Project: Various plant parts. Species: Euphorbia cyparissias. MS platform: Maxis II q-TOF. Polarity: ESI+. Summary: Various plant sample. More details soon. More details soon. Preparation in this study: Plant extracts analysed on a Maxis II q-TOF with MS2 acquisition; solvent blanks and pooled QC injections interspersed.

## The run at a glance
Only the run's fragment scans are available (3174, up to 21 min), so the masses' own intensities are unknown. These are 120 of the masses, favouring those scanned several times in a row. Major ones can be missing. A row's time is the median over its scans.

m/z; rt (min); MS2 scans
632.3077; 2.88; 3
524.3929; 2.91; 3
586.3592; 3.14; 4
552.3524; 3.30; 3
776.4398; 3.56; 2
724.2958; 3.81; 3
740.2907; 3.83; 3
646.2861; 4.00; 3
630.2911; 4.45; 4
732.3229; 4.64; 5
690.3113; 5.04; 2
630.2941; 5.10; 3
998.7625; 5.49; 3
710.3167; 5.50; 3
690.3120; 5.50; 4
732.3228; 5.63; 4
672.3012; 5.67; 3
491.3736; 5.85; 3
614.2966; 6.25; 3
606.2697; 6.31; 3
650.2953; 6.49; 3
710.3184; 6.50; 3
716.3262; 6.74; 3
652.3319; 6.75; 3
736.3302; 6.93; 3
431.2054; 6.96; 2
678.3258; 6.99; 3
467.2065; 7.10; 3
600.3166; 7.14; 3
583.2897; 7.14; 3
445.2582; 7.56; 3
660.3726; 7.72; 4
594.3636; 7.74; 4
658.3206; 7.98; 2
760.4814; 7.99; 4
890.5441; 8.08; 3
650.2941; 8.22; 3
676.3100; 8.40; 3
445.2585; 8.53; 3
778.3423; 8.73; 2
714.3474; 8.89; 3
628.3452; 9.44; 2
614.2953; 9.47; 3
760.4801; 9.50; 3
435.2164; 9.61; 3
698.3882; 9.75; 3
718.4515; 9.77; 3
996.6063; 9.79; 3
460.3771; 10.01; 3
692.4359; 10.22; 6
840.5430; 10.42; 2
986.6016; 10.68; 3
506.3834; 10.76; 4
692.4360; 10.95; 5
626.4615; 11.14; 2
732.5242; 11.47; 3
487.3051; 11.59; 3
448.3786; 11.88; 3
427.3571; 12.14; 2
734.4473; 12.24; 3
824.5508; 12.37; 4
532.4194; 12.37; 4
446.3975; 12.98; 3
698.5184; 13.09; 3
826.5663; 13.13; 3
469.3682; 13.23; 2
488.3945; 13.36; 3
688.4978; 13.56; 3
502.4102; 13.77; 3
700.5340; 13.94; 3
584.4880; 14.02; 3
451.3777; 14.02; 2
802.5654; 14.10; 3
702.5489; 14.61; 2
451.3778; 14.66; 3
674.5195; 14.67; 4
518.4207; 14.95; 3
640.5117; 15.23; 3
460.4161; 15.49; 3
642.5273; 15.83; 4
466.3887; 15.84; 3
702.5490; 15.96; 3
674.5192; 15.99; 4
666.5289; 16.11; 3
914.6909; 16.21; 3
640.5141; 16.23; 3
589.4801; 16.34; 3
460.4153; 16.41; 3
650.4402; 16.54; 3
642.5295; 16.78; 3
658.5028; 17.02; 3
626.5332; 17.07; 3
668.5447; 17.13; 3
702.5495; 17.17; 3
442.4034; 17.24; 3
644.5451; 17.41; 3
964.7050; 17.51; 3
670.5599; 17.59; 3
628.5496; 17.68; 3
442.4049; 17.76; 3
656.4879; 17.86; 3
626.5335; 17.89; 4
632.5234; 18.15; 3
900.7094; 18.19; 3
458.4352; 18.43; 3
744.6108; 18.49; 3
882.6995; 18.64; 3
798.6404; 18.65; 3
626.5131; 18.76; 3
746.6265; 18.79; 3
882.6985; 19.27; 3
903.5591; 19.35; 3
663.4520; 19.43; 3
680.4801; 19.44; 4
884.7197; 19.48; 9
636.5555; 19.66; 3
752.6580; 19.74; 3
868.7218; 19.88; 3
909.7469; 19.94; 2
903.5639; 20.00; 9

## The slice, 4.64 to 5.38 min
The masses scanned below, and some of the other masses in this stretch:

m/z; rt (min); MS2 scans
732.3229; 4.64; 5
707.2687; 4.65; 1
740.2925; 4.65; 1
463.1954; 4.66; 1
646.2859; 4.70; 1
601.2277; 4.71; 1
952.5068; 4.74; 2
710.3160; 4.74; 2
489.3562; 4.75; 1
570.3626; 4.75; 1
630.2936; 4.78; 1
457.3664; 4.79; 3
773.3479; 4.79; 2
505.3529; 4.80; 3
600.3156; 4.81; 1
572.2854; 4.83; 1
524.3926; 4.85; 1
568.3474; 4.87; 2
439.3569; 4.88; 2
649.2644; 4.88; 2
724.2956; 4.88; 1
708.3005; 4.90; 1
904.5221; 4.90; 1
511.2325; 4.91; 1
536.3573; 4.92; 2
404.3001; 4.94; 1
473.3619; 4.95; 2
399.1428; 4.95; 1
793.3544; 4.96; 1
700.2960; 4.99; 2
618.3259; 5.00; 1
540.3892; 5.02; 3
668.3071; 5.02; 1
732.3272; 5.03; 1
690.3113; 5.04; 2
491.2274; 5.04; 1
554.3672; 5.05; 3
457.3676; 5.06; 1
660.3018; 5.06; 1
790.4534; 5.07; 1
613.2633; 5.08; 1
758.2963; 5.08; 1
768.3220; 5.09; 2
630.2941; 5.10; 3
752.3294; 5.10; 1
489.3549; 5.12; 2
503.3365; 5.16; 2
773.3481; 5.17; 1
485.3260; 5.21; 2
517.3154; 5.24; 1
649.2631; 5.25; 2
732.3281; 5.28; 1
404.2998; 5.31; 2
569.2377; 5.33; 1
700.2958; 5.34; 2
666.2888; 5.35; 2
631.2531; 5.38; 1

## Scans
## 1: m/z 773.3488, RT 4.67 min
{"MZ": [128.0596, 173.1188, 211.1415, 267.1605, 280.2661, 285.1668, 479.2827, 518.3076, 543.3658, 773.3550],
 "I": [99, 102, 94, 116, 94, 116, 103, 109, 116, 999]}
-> Tentative composition C39H53N2O14+. Another ion of the same compound would help confirm this. Estimated probability 0.87.
Fragment ions:
  211.1415 C11H19N2O2+
  267.1605 C15H23O4+
  280.2661 C18H34NO+
  773.3550 C39H53N2O14+ precursor

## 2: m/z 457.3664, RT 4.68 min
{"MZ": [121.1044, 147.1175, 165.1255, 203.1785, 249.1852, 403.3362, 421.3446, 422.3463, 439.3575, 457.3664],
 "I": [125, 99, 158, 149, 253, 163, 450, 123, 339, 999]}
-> Ion C30H49O3+, likely [M+H]+ of C30H48O3; structure open. Estimated probability 0.84.
Fragment ions:
  147.1175 C11H15+
  165.1255 C11H17O+
  203.1785 C15H23+
  249.1852 C16H25O2+
  403.3362 C30H43+
  421.3446 C30H45O+
  439.3575 C30H47O2+
  457.3664 C30H49O3+ precursor

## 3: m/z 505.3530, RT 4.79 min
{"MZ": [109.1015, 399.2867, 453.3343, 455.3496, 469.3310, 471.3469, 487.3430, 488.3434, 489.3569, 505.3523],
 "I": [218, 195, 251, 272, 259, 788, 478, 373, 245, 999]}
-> Tentative composition C30H49O6+. Estimated probability 0.66.
Fragment ions:
  109.1015 C8H13+
  399.2867 C26H39O3+
  469.3310 C30H45O4+
  487.3430 C30H47O5+
  505.3523 C30H49O6+ precursor

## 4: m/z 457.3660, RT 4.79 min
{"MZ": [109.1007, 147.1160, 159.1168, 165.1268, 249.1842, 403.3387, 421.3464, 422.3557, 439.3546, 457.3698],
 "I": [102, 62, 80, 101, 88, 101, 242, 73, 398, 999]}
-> Ion formula C30H49O3+; adduct and structure open. Estimated probability 0.97.
Fragment ions:
  109.1007 C8H13+
  147.1160 C11H15+
  159.1168 C12H15+
  165.1268 C11H17O+
  249.1842 C16H25O2+
  403.3387 C30H43+
  421.3464 C30H45O+
  439.3546 C30H47O2+
  457.3698 C30H49O3+ precursor

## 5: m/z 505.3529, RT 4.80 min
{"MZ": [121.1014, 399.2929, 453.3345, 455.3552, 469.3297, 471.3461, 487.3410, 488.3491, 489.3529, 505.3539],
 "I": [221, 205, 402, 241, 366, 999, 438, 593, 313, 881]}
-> Tentative composition C30H49O6+. Estimated probability 0.66.
Fragment ions:
  399.2929 C26H39O3+
  469.3297 C30H45O4+
  487.3410 C30H47O5+
  505.3539 C30H49O6+ precursor

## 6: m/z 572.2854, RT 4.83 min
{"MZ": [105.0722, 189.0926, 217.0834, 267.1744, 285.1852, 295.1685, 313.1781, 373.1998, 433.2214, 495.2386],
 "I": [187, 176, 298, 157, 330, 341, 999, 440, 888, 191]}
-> Ion C31H42NO9+, likely [M+NH4]+ of C31H38O9; structure open. Estimated probability 0.95. Likely class: Prenol lipids.
Fragment ions:
  189.0926 C12H13O2+
  217.0834 C13H13O3+
  267.1744 C19H23O+
  285.1852 C19H25O2+
  295.1685 C20H23O2+
  313.1781 C20H25O3+
  373.1998 C22H29O5+
  433.2214 C24H33O7+
  495.2386 C29H35O7+

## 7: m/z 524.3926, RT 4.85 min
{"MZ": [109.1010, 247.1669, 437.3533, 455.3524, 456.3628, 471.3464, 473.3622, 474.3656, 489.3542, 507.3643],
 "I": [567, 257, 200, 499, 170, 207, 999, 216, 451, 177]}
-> Tentative composition C30H54NO6+. Estimated probability 0.59.
Fragment ions:
  109.1010 C8H13+
  247.1669 C16H23O2+
  456.3628 C26H50NO5+
  471.3464 C30H47O4+
  489.3542 C30H49O5+
  507.3643 C30H51O6+
Structure candidates for C30H50O6 [M+NH4]+, most likely first:
  Gymnemagenin, CC1(C)CC2C3=CCC4C5(C)CCC(O)C(C)(CO)C5CCC4(C)C3(C)CC(O)C2(CO)C(O)C1O 14%
  CC1(C)CC2C3=CCC4C5(C)CCC(O)C(C)(C)C5CCC4(C)C3(C)C(O)C(O)C2(CO)C(O)C1O 4%
  not listed 82%

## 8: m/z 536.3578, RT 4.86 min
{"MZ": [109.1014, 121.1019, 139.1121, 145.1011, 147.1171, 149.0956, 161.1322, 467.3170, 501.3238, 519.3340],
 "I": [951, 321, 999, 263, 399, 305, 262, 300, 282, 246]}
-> Ion C30H50NO7+, likely [M+NH4]+ of C30H46O7; structure open. Estimated probability 0.97.
Fragment ions:
  109.1014 C8H13+
  139.1121 C9H15O+
  145.1011 C11H13+
  147.1171 C11H15+
  149.0956 C10H13O+
  161.1322 C12H17+
  501.3238 C30H45O6+
  519.3340 C30H47O7+

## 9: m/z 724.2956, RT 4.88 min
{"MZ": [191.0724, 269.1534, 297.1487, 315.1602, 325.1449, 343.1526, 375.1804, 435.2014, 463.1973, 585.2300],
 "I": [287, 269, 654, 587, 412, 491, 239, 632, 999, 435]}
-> Ion formula C38H46NO13+; adduct and structure open. Estimated probability 1.00.
Fragment ions:
  269.1534 C18H21O2+
  297.1487 C19H21O3+
  315.1602 C19H23O4+
  343.1526 C20H23O5+
  375.1804 C21H27O6+
  463.1973 C24H31O9+
  585.2300 C31H37O11+

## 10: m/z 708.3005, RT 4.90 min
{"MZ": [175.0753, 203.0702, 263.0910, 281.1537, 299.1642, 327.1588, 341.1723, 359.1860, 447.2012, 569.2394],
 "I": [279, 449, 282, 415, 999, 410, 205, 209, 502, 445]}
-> Ion C38H46NO12+, likely [M+NH4]+ of C38H42O12; structure open. Estimated probability 0.91.
Fragment ions:
  175.0753 C11H11O2+
  203.0702 C12H11O3+
  263.0910 C14H15O5+
  281.1537 C19H21O2+
  299.1642 C19H23O3+
  327.1588 C20H23O4+
  341.1723 C21H25O4+
  359.1860 C21H27O5+
  447.2012 C24H31O8+
  569.2394 C31H37O10+

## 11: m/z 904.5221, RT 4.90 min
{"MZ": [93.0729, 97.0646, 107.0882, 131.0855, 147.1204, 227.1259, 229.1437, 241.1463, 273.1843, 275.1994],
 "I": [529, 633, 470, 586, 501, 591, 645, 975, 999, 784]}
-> Tentative composition C45H78NO17+. A better scan would help confirm this. Estimated probability 0.78.
Fragment ions:
  97.0646 C6H9O+
  131.0855 C10H11+
  227.1259 C12H19O4+
  229.1437 C12H21O4+
  273.1843 C18H25O2+
  275.1994 C18H27O2+

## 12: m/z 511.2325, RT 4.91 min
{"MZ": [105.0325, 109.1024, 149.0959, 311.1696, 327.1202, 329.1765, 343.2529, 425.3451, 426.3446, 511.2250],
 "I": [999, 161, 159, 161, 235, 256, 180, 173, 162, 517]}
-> Tentative composition C29H35O8+. Estimated probability 0.81.
Fragment ions:
  105.0325 C7H5O+
  109.1024 C8H13+
  149.0959 C10H13O+
  311.1696 C13H27O8+
  327.1202 C19H19O5+
  329.1765 C20H25O4+

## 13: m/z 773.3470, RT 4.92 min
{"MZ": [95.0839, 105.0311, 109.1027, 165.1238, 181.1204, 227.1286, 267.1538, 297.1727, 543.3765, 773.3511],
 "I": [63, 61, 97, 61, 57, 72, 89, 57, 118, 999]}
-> By mass alone: 109.1027 C8H13+.

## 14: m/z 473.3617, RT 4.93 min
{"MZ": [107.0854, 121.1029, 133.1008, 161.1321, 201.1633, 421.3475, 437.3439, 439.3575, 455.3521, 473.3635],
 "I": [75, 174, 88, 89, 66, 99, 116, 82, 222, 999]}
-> Ion C30H49O4+, likely [M+H]+ of C30H48O4; structure open. Estimated probability 0.81.
Fragment ions:
  107.0854 C8H11+
  161.1321 C12H17+
  201.1633 C15H21+
  437.3439 C30H45O2+
  455.3521 C30H47O3+
  473.3635 C30H49O4+ precursor

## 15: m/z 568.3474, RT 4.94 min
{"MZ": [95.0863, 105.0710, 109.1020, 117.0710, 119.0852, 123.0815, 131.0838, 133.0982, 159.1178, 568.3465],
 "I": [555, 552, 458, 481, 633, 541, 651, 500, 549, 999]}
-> Tentative composition C30H50NO9+. Another ion of the same compound would help confirm this. Estimated probability 0.65.
Fragment ions:
  95.0863 C7H11+
  105.0710 C8H9+
  109.1020 C8H13+
  117.0710 C9H9+
  119.0852 C9H11+
  123.0815 C8H11O+
  131.0838 C10H11+
  159.1178 C12H15+
  568.3465 C30H50NO9+ precursor

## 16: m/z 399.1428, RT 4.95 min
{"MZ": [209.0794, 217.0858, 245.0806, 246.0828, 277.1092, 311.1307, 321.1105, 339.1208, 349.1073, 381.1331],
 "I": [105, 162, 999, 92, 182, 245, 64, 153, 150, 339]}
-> Ion C22H23O7+, likely [M+H]+ of C22H22O7; structure open. Estimated probability 0.86.
Fragment ions:
  209.0794 C11H13O4+
  217.0858 C13H13O3+
  245.0806 C14H13O4+
  277.1092 C15H17O5+
  311.1307 C19H19O4+
  321.1105 C20H17O4+
  339.1208 C20H19O5+
  349.1073 C21H17O5+
  381.1331 C22H21O6+

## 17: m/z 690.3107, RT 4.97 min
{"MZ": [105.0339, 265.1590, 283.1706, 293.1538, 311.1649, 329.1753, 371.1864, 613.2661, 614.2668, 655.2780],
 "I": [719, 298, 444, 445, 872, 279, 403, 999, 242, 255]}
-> Ion C35H48NO13+, likely [M+NH4]+ of C35H44O13; structure open. Estimated probability 1.00.
Fragment ions:
  105.0339 C7H5O+
  265.1590 C19H21O+
  283.1706 C19H23O2+
  293.1538 C20H21O2+
  311.1649 C20H23O3+
  329.1753 C20H25O4+
  613.2661 C33H41O11+
  655.2780 C35H43O12+

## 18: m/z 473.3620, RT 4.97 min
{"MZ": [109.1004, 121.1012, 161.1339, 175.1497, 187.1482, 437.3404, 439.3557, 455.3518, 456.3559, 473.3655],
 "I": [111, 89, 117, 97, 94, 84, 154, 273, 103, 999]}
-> Ion formula C30H49O4+; adduct and structure open. Estimated probability 1.00.
Fragment ions:
  109.1004 C8H13+
  161.1339 C12H17+
  175.1497 C13H19+
  187.1482 C14H19+
  437.3404 C30H45O2+
  455.3518 C30H47O3+
  473.3655 C30H49O4+ precursor

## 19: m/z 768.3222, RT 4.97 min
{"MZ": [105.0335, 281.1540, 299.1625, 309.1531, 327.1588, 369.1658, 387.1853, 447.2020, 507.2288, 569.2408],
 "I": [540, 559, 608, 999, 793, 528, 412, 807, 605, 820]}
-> Ion formula C40H50NO14+; adduct and structure open. Estimated probability 0.99.
Fragment ions:
  105.0335 C7H5O+
  281.1540 C19H21O2+
  299.1625 C19H23O3+
  309.1531 C13H25O8+
  327.1588 C20H23O4+
  387.1853 C15H31O11+
  569.2408 C31H37O10+

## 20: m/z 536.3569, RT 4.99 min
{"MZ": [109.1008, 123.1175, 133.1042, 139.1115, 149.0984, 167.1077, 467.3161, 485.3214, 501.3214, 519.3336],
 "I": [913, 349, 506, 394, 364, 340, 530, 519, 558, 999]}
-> Ion C30H50NO7+, likely [M+NH4]+ of C30H46O7; structure open. Estimated probability 0.90.
Fragment ions:
  109.1008 C8H13+
  123.1175 C9H15+
  139.1115 C9H15O+
  167.1077 C10H15O2+
  501.3214 C30H45O6+
  519.3336 C30H47O7+

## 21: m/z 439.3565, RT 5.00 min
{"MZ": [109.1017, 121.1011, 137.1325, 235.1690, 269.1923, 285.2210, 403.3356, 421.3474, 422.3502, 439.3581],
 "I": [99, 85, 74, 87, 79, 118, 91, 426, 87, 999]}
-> Tentative composition C30H47O2+. Estimated probability 0.79.
Fragment ions:
  109.1017 C8H13+
  137.1325 C10H17+
  235.1690 C15H23O2+
  269.1923 C19H25O+
  285.2210 C20H29O+
  403.3356 C30H43+
  421.3474 C30H45O+
  439.3581 C30H47O2+ precursor

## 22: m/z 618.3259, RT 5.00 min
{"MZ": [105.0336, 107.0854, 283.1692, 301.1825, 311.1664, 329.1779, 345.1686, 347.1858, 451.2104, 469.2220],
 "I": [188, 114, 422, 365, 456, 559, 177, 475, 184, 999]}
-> Tentative composition C33H48NO10+. A better scan would help confirm this. Estimated probability 0.82.
Fragment ions:
  105.0336 C7H5O+
  107.0854 C8H11+
  283.1692 C19H23O2+
  345.1686 C20H25O5+
  347.1858 C20H27O5+
  469.2220 C27H33O7+

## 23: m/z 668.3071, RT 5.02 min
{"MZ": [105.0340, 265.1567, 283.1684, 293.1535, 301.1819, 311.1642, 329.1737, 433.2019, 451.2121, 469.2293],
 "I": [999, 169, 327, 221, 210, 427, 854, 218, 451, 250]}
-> Ion formula C36H46NO11+; adduct and structure open. Estimated probability 1.00.
Fragment ions:
  105.0340 C7H5O+
  265.1567 C19H21O+
  283.1684 C19H23O2+
  293.1535 C20H21O2+
  311.1642 C20H23O3+
  329.1737 C20H25O4+

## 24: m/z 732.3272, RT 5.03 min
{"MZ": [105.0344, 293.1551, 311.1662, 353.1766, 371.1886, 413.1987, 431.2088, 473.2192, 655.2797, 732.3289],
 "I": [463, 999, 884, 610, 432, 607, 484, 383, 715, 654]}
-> Ion formula C37H50NO14+; adduct and structure open. Estimated probability 1.00.
Fragment ions:
  105.0344 C7H5O+
  293.1551 C20H21O2+
  655.2797 C35H43O12+
  732.3289 C37H50NO14+ precursor

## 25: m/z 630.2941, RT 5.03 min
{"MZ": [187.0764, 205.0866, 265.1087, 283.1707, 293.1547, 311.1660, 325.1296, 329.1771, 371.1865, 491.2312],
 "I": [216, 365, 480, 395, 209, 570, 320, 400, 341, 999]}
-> Ion formula C33H44NO11+; adduct and structure open. Estimated probability 1.00. Likely class: Prenol lipids.
Fragment ions:
  187.0764 C12H11O2+
  205.0866 C12H13O3+
  283.1707 C19H23O2+
  293.1547 C20H21O2+
  325.1296 C16H21O7+
  491.2312 C26H35O9+

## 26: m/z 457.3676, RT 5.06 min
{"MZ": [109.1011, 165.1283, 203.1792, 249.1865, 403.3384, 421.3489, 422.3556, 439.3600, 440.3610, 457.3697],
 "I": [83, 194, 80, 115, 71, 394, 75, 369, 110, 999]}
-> Ion formula C30H49O3+; adduct and structure open. Estimated probability 1.00.
Fragment ions:
  109.1011 C8H13+
  165.1283 C11H17O+
  203.1792 C15H23+
  249.1865 C16H25O2+
  403.3384 C30H43+
  421.3489 C30H45O+
  439.3600 C30H47O2+
  457.3697 C30H49O3+ precursor

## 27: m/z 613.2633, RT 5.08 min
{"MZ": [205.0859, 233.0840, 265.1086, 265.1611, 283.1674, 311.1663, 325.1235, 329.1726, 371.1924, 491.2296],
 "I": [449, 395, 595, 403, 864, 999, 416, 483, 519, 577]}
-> Tentative composition C33H41O11+. Estimated probability 0.66.
Fragment ions:
  205.0859 C12H13O3+
  265.1086 C14H17O5+
  283.1674 C19H23O2+
  325.1235 C23H17O2+
  329.1726 C20H25O4+
  371.1924 C15H31O10+
  491.2296 C26H35O9+

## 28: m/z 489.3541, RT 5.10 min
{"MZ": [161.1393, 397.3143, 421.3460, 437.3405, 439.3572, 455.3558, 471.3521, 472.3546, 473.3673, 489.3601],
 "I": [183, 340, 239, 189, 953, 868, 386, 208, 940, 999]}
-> Tentative composition C30H49O5+. A better scan would help confirm this.

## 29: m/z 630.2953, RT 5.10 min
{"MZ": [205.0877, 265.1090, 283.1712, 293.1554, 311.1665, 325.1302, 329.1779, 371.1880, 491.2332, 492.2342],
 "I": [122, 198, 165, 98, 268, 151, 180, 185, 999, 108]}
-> Ion formula C33H44NO11+; adduct and structure open. Estimated probability 1.00. Likely class: Prenol lipids.

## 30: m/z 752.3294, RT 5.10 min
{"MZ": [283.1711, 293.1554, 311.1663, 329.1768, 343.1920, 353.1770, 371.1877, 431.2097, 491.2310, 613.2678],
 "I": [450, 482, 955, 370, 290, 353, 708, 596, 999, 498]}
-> Ion formula C40H50NO13+; adduct and structure open. Estimated probability 0.97.
Fragment ions:
  283.1711 C19H23O2+
  491.2310 C26H35O9+
  613.2678 C33H41O11+

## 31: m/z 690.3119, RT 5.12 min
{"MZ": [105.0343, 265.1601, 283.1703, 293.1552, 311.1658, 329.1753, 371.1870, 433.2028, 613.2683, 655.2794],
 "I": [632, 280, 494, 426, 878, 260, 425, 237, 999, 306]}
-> Ion formula C35H48NO13+; adduct and structure open. Estimated probability 1.00.
Fragment ions:
  105.0343 C7H5O+
  265.1601 C19H21O+
  283.1703 C19H23O2+
  293.1552 C20H21O2+
  329.1753 C20H25O4+
  613.2683 C33H41O11+
  655.2794 C35H43O12+

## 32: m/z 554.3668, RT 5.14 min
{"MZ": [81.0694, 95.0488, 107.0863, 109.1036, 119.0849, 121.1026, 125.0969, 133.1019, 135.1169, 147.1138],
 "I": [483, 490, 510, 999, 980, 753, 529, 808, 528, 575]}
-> Ion C30H52NO8+, likely [M+NH4]+ of C30H48O8; structure open. A better scan would help confirm this. Estimated probability 0.92.
Fragment ions:
  81.0694 C6H9+
  95.0488 C6H7O+
  107.0863 C8H11+
  119.0849 C9H11+
  125.0969 C8H13O+
  135.1169 C10H15+
Structure candidates for C30H48O8 [M+NH4]+, most likely first:
  Pladienolide B, CCC(O)C(C)C1OC1CC(C)C=CC=C(C)C1OC(=O)CC(O)CCC(C)(O)C(OC(C)=O)C=CC1C 15%
  not listed 85%

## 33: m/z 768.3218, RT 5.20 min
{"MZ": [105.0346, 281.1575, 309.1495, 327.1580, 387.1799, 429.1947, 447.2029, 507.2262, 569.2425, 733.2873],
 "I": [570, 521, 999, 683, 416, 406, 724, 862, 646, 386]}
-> Ion formula C40H50NO14+; adduct and structure open. Estimated probability 0.99.
Fragment ions:
  105.0346 C7H5O+
  281.1575 C12H25O7+
  309.1495 C20H21O3+
  327.1580 C20H23O4+
  387.1799 C22H27O6+
  507.2262 C26H35O10+
  569.2425 C31H37O10+
  733.2873 C40H45O13+

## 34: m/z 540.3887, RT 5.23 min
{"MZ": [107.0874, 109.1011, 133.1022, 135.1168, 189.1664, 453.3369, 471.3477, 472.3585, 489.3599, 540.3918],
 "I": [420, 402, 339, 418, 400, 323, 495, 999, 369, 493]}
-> Tentative composition C30H54NO7+. Estimated probability 0.82.
Fragment ions:
  109.1011 C8H13+
  135.1168 C10H15+
  472.3585 C26H50NO6+
  540.3918 C30H54NO7+ precursor

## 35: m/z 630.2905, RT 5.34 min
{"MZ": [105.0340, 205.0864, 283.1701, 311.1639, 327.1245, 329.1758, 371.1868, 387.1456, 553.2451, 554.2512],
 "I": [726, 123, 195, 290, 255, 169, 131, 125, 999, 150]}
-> Tentative composition C33H44NO11+. Estimated probability 0.71.
Fragment ions:
  105.0340 C7H5O+
  205.0864 C12H13O3+
  283.1701 C19H23O2+
  311.1639 C20H23O3+
  329.1758 C20H25O4+
  387.1456 C21H23O7+
  553.2451 C31H37O9+

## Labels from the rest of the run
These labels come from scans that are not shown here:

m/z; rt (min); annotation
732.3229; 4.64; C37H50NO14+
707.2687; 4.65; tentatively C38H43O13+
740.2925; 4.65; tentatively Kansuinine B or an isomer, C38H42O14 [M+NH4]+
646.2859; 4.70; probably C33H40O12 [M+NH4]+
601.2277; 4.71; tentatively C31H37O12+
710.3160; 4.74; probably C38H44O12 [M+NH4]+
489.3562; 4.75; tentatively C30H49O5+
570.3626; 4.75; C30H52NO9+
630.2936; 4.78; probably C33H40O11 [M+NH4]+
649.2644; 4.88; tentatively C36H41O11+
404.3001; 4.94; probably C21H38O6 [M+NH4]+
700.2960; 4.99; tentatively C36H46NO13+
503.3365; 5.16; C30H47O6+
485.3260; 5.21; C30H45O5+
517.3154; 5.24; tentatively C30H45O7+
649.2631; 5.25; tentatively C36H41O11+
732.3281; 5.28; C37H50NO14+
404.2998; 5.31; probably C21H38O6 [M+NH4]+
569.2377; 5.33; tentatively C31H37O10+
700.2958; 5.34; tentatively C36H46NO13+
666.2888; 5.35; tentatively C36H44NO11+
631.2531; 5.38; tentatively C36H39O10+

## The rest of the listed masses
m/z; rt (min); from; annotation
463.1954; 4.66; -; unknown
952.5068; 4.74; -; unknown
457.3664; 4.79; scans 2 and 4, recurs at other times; probably C30H48O3 [M+H]+ (perhaps background, or a peak's tail)
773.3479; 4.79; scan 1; tentatively C39H53N2O14+
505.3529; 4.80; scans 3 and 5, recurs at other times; tentatively C30H49O6+ (perhaps background, or a peak's tail)
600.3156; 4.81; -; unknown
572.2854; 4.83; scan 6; probably C31H38O9 [M+NH4]+
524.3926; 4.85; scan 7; tentatively C30H54NO6+
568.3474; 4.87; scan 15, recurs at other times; tentatively C30H50NO9+ (perhaps background, or a peak's tail)
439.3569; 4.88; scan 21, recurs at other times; tentatively C30H47O2+ (perhaps background, or a peak's tail)
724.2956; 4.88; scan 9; C38H46NO13+
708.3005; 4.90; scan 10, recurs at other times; probably C38H42O12 [M+NH4]+ (perhaps background, or a peak's tail)
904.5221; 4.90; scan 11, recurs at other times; tentatively C45H78NO17+ (perhaps background, or a peak's tail)
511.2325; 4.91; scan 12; tentatively C29H35O8+
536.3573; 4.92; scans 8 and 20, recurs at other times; probably C30H46O7 [M+NH4]+ (perhaps background, or a peak's tail)
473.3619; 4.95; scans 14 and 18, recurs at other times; probably C30H48O4 [M+H]+ (perhaps background, or a peak's tail)
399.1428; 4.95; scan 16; probably C22H22O7 [M+H]+
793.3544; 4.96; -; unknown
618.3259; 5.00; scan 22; tentatively C33H48NO10+
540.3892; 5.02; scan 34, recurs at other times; tentatively C30H54NO7+ (perhaps background, or a peak's tail)
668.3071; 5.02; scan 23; C36H46NO11+
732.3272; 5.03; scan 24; C37H50NO14+
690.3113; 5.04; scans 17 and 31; probably C35H44O13 [M+NH4]+
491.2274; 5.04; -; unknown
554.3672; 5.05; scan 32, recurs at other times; probably C30H48O8 [M+NH4]+ (perhaps background, or a peak's tail)
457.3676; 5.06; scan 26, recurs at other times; C30H49O3+ (perhaps background, or a peak's tail)
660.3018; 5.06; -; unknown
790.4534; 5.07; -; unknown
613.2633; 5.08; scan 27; tentatively C33H41O11+
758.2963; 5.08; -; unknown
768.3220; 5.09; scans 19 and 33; C40H50NO14+
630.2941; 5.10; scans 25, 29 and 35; C33H44NO11+
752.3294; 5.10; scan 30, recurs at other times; C40H50NO13+ (perhaps background, or a peak's tail)
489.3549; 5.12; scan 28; tentatively C30H49O5+
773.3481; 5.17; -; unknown